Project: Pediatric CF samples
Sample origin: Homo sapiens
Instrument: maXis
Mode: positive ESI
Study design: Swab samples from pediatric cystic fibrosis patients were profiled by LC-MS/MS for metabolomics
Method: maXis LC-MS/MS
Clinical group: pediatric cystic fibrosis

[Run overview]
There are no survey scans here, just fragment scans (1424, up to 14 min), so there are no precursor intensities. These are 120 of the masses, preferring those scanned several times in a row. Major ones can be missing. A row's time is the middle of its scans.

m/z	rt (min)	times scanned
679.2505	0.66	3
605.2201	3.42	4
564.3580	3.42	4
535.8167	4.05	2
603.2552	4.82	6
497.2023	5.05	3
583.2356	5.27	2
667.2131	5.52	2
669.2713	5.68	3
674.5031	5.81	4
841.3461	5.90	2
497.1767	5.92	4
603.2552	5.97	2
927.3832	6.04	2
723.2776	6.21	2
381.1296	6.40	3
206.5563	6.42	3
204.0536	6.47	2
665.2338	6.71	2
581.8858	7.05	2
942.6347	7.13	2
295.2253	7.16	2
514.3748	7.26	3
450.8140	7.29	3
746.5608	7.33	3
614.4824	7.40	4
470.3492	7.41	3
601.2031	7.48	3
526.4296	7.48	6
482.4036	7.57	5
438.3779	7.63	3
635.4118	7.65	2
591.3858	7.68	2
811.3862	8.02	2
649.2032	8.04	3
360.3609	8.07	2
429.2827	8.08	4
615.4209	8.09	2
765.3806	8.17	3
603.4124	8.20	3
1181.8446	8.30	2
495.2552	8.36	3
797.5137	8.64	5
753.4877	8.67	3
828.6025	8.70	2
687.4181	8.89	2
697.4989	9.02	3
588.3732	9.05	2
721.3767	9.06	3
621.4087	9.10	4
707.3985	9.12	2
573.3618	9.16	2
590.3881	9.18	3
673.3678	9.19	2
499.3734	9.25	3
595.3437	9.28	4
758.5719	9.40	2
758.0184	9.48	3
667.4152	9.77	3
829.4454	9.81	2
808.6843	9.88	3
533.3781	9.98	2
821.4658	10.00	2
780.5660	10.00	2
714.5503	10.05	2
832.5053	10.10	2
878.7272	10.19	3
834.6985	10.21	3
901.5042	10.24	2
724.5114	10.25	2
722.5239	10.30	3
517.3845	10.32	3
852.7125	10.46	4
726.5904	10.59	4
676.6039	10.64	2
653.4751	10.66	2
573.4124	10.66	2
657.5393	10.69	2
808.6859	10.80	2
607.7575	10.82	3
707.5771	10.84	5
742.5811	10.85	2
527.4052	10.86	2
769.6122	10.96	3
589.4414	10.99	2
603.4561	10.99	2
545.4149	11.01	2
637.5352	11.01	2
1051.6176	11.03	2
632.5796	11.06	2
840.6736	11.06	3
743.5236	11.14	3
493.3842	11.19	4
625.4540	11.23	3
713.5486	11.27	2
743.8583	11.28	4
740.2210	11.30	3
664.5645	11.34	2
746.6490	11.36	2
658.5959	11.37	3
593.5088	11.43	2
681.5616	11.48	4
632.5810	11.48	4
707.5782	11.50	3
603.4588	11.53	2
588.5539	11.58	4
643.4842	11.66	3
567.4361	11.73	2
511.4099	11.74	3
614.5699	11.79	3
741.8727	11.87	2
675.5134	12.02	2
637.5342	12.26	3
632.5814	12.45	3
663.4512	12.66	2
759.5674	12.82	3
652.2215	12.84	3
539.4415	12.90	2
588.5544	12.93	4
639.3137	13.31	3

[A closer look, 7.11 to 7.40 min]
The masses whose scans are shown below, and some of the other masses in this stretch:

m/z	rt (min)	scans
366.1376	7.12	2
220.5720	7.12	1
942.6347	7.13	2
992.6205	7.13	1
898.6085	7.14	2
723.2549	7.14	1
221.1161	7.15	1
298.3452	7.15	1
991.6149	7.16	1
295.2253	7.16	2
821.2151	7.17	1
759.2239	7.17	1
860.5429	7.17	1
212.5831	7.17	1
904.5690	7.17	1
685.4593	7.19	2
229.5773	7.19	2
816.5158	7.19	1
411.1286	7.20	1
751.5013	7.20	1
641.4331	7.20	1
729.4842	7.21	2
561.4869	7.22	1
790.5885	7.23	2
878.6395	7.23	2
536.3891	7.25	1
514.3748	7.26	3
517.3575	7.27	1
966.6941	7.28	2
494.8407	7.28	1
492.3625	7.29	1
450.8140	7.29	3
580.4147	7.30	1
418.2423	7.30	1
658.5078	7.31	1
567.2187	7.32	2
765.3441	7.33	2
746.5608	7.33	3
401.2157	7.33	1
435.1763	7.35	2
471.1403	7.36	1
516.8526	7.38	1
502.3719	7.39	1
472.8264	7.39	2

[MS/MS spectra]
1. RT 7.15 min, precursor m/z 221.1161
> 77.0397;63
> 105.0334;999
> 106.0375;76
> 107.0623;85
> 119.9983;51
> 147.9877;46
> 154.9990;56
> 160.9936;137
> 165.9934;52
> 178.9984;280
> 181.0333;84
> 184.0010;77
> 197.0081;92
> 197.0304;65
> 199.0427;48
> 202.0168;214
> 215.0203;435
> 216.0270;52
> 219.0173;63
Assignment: C13H17O3+; most likely C13H16O3 as [M+H]+. No structure assigned. Some main peaks are unassigned, so the spectrum may be mixed.

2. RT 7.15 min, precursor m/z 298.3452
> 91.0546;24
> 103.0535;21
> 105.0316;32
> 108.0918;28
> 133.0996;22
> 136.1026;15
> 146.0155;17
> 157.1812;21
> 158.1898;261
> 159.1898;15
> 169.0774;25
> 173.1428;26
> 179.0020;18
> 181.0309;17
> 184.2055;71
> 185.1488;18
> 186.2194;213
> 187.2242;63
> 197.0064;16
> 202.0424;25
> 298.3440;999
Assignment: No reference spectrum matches. Formula: undetermined. By mass alone: 158.1898 C10H24N+, 91.0546 C7H7+.

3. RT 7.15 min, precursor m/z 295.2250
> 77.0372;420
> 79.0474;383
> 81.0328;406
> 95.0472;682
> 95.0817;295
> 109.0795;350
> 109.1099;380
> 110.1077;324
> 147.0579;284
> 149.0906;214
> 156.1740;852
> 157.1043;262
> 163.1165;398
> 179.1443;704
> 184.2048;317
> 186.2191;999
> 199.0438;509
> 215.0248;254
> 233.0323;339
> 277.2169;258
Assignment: The ion is C18H31O3+. A better scan would help confirm this. Some main peaks are unassigned, so the spectrum may be mixed.

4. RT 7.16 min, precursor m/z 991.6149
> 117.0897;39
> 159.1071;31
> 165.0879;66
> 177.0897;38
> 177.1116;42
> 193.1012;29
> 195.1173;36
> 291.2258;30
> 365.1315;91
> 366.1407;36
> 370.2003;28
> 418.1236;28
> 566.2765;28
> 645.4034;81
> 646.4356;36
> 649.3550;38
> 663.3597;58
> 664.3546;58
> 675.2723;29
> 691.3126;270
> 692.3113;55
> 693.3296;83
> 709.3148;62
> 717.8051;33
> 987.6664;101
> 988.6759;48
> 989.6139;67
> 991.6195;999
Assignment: C49H92NaO18+; most likely C49H92O18 as [M+Na]+. No structure assigned. Another ion of the same compound would help confirm this.
Peaks: 693.3296 = C30H54NaO16+ | 691.3126 = C30H52NaO16+ | 663.3597 = C32H55O14+ | 645.4034 = C30H61O14+ | 366.1407 = C29H18+• | 365.1315 = C29H17+ | 195.1173 = C15H15+ | 193.1012 = C15H13+ | 177.1116 = C8H17O4+ | 177.0897 = C11H13O2+ | 165.0879 = C8H14NaO2+

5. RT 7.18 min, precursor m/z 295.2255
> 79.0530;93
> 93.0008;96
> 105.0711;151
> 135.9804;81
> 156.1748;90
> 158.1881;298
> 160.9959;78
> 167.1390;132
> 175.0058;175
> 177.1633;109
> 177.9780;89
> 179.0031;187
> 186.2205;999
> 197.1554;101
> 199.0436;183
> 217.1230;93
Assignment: The ion is C18H31O3+. A better scan would help confirm this. Some main peaks are unassigned, so the spectrum may be mixed.

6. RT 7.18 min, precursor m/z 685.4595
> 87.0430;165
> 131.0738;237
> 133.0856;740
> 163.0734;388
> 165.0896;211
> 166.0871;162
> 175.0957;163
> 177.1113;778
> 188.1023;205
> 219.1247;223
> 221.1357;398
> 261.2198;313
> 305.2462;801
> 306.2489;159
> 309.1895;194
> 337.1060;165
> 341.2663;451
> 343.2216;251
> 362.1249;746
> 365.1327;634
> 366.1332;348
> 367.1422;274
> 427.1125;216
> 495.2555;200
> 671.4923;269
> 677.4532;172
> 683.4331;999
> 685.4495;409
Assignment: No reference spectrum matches. Formula: undetermined. By mass alone: 133.0856 C6H13O3+, 87.0430 C4H7O2+.

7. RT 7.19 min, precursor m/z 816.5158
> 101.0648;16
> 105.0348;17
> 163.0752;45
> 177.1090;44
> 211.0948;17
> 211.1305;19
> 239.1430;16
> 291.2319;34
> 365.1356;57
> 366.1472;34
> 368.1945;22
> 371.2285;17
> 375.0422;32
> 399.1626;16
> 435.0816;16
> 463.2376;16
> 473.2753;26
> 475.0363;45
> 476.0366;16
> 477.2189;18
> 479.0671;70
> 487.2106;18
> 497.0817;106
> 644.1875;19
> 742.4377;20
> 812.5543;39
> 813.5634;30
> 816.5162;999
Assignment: Best ion formula, uncertain: C46H75NO9P+. A better scan would help confirm this.

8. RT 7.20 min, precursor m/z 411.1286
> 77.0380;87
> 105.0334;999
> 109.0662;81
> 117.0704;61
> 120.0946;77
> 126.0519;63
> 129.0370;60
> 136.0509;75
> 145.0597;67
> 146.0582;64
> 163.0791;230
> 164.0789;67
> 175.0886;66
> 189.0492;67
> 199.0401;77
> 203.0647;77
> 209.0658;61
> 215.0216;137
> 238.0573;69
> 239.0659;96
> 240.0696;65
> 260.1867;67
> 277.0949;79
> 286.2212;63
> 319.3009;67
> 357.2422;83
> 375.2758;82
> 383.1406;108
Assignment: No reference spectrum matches. Formula: undetermined. By mass alone: 145.0597 C5H9N2O3+, 117.0704 C9H9+, 77.0380 C6H5+.

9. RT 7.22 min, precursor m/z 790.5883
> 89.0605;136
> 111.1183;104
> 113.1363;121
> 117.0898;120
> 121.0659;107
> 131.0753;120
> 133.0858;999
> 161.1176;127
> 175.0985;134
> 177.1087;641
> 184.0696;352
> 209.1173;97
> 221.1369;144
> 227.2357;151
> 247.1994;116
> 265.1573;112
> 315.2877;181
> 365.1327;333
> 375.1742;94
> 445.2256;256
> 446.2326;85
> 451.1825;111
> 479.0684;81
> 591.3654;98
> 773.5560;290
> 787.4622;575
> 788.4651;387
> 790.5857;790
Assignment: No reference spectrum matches. Formula: undetermined. By mass alone: 161.1176 C8H17O3+, 133.0858 C6H13O3+.

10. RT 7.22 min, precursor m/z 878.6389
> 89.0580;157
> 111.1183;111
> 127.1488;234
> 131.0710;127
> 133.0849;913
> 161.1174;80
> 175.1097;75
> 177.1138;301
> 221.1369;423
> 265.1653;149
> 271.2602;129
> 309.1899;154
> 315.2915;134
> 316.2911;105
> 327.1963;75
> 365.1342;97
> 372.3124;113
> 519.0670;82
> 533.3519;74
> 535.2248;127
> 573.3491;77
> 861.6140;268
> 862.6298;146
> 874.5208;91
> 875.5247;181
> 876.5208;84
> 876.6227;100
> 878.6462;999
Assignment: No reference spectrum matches. Formula: undetermined. Losses from the precursor: NH3 to 861.6140. By mass alone: 161.1174 C8H17O3+.

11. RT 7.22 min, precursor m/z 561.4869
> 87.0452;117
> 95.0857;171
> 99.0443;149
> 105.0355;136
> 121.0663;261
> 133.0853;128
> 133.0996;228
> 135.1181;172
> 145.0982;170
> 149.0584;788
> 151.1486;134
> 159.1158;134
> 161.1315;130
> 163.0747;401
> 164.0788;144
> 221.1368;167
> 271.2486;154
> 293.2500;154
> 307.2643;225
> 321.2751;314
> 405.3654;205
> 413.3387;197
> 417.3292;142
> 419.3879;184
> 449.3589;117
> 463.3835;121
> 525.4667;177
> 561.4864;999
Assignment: Best ion formula, uncertain: C36H65O4+.

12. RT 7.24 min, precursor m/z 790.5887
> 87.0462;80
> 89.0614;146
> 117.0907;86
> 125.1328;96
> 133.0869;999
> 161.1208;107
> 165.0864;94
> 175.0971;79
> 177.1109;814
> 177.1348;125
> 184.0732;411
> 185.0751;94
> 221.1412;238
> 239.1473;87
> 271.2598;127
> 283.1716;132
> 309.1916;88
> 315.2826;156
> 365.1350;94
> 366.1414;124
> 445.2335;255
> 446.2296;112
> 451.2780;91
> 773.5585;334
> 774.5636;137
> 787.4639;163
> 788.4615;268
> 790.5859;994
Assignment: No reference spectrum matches. Formula: undetermined. By mass alone: 125.1328 C9H17+, 117.0907 C6H13O2+.

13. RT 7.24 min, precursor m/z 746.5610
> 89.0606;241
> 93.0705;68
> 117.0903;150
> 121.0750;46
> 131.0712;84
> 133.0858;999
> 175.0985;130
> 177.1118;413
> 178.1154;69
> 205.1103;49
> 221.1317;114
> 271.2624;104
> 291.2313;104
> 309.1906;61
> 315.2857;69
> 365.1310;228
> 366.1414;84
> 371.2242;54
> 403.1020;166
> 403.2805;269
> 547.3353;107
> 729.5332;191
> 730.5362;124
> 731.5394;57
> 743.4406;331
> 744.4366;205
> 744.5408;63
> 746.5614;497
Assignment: Best ion formula, uncertain: C37H80NO13+. A better scan would help confirm this.
Chance of each structure for C37H76O13 [M+NH4]+: CCCCCCCCCCCCCOCCOCCOCCOCCOCCOCCOCCOCCOCCOCCOCCOCCO (15%) | something else (85%)
Peaks: 746.5614 = C37H80NO13+ (precursor) | 729.5332 = C37H77O13+ | 309.1906 = C14H29O7+ | 291.2313 = C19H31O2+ | 271.2624 = C17H35O2+ | 221.1317 = C17H17+ | 177.1118 = C8H17O4+ | 175.0985 = C11H13NO+• | 133.0858 = C6H13O3+ | 117.0903 = C6H13O2+ | 93.0705 = C7H9+

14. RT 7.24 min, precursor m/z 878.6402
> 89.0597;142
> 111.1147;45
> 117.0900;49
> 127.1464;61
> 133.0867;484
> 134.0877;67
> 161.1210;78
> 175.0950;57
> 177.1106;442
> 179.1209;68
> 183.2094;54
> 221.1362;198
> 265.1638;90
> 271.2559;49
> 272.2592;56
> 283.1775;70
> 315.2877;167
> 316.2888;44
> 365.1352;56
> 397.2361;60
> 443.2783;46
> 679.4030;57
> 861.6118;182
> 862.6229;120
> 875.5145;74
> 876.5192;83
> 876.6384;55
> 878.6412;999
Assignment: Best ion formula, uncertain: C43H92NO16+. A better scan would help confirm this.

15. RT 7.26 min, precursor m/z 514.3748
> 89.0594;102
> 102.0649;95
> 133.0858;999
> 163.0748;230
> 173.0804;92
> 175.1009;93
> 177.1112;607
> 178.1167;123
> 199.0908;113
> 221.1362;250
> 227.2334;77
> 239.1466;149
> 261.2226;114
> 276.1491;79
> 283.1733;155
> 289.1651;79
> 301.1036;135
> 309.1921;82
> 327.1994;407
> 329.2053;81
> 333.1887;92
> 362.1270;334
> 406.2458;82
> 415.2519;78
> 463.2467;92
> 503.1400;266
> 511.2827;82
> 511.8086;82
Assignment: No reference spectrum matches. Formula: undetermined. By mass alone: 133.0858 C6H13O3+, 89.0594 C4H9O2+.

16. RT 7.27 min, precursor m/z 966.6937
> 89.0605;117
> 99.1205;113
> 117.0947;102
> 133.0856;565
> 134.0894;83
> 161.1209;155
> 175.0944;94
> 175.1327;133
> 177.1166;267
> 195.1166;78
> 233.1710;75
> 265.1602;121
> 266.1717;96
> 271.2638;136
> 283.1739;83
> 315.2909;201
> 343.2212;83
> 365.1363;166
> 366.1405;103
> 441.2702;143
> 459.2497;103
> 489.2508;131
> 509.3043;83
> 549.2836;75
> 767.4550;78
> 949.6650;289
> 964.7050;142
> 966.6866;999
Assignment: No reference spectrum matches. Formula: undetermined. Losses from the precursor: NH3 to 949.6650. By mass alone: 133.0856 C6H13O3+.

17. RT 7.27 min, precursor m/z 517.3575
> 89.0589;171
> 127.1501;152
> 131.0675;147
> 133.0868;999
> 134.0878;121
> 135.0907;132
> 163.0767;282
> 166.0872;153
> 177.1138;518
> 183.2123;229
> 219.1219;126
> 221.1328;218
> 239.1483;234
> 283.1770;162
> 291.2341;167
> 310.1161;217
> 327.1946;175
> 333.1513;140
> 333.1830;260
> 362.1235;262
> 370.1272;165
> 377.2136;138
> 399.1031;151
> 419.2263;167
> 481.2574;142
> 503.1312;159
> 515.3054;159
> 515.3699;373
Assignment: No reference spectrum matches. Formula: undetermined. By mass alone: 135.0907 C8H11N2+, 89.0589 C4H9O2+.

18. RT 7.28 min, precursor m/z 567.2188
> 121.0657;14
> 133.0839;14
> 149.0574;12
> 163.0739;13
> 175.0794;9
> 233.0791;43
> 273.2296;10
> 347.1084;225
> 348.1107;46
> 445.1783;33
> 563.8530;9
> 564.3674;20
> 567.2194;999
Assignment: C29H36NaO10+; most likely C29H36O10 as [M+Na]+. No structure assigned.
Peaks: 567.2194 = C29H36NaO10+ (precursor) | 347.1084 = C16H20NaO7+ | 233.0791 = C13H13O4+ | 163.0739 = C10H11O2+ | 149.0574 = C7H10NaO2+

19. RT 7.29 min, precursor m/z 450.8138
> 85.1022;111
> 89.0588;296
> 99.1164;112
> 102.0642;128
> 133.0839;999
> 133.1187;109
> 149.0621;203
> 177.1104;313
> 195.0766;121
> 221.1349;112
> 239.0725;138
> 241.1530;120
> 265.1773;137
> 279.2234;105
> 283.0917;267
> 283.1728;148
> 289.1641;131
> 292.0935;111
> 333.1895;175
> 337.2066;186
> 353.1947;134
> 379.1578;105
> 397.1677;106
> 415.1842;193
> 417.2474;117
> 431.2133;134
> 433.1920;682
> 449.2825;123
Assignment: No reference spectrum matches. Formula: undetermined. By mass alone: 99.1164 C7H15+, 89.0588 C4H9O2+.

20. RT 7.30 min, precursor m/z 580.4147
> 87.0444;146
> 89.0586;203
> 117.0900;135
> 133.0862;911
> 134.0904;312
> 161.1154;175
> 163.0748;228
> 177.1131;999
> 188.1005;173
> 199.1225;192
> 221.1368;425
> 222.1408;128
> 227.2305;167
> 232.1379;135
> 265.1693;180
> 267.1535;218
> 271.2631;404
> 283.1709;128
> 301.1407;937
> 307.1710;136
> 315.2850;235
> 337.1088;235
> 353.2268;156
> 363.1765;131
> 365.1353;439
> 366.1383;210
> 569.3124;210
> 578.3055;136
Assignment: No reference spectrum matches. Formula: undetermined. By mass alone: 133.0862 C6H13O3+, 89.0586 C4H9O2+, 87.0444 C4H7O2+.

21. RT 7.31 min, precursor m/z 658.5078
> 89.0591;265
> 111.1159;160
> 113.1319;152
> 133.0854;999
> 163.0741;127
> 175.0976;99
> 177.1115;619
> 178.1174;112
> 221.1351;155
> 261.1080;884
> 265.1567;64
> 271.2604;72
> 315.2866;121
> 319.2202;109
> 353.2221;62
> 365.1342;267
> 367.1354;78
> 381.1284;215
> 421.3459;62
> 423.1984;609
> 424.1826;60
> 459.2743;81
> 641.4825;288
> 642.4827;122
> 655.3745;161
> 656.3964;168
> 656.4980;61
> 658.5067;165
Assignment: The ion is C33H72NO11+. A better scan would help confirm this.

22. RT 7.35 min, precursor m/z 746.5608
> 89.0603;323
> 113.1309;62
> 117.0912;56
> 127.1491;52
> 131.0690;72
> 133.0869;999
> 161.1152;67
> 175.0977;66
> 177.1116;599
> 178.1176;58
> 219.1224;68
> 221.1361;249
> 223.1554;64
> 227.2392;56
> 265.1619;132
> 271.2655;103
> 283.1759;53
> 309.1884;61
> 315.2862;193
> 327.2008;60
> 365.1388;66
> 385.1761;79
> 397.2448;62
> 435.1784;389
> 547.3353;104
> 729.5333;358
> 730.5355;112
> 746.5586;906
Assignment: Best ion formula, uncertain: C37H80NO13+. A better scan would help confirm this.

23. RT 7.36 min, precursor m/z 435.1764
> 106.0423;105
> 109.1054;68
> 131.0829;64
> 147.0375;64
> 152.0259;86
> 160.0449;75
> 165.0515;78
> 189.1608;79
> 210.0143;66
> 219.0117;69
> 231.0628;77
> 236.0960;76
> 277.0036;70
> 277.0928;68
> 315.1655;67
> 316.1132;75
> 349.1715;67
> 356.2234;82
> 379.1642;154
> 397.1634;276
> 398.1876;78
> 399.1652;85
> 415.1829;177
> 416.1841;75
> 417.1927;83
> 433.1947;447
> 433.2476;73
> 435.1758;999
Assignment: Best ion formula, uncertain: C24H28NaO6+.

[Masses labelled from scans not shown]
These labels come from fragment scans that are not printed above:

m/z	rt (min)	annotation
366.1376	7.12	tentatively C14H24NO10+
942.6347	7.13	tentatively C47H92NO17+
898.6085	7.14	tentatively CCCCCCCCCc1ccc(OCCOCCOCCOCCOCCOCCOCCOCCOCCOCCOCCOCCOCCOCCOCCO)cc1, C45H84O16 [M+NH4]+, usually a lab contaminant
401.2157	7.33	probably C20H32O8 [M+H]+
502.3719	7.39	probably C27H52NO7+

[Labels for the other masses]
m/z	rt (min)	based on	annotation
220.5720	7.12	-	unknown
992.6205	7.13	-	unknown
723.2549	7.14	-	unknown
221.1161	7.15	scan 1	probably C13H16O3 [M+H]+ (the spectrum may be mixed)
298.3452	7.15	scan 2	unknown
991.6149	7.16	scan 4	probably C49H92O18 [M+Na]+
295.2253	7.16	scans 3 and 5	probably C18H31O3+ (the spectrum may be mixed)
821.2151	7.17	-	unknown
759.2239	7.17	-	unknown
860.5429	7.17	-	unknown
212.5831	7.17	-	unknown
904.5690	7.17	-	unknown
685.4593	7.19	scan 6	unknown
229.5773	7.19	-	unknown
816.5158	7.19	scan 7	tentatively C46H75NO9P+
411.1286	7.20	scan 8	unknown
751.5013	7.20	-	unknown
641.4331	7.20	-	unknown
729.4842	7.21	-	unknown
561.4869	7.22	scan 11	tentatively C36H65O4+
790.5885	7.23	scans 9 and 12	unknown
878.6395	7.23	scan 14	tentatively C43H92NO16+
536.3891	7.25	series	probably a PEG-type polymer or detergent, in a series with steps of C2H4O
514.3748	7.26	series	probably a PEG-type polymer or detergent, in a series with steps of C2H4O
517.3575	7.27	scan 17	unknown
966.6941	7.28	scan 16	unknown
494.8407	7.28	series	probably a PEG-type polymer or detergent, in a series with steps of C2H4O
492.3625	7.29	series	probably a PEG-type polymer or detergent, in a series with steps of C2H4O
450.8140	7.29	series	probably a PEG-type polymer or detergent, in a series with steps of C2H4O
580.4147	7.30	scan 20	unknown
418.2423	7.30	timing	probably [M+NH4]+ of the molecule that gives 401.2157 (C20H32O8)
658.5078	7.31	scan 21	probably C33H72NO11+, in a PEG-type series, so probably a contaminant
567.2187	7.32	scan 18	probably C29H36O10 [M+Na]+
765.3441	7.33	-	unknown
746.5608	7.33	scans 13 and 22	tentatively C37H80NO13+
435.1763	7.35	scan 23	tentatively C24H28NaO6+
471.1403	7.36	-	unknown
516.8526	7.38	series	probably a PEG-type polymer or detergent, in a series with steps of C2H4O
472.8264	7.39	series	probably a PEG-type polymer or detergent, in a series with steps of C2H4O

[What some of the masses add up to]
- At 7.33 min, 2 masses probably come from one molecule, C20H32O8: 401.2157 [M+H]+ and 418.2423 [M+NH4]+.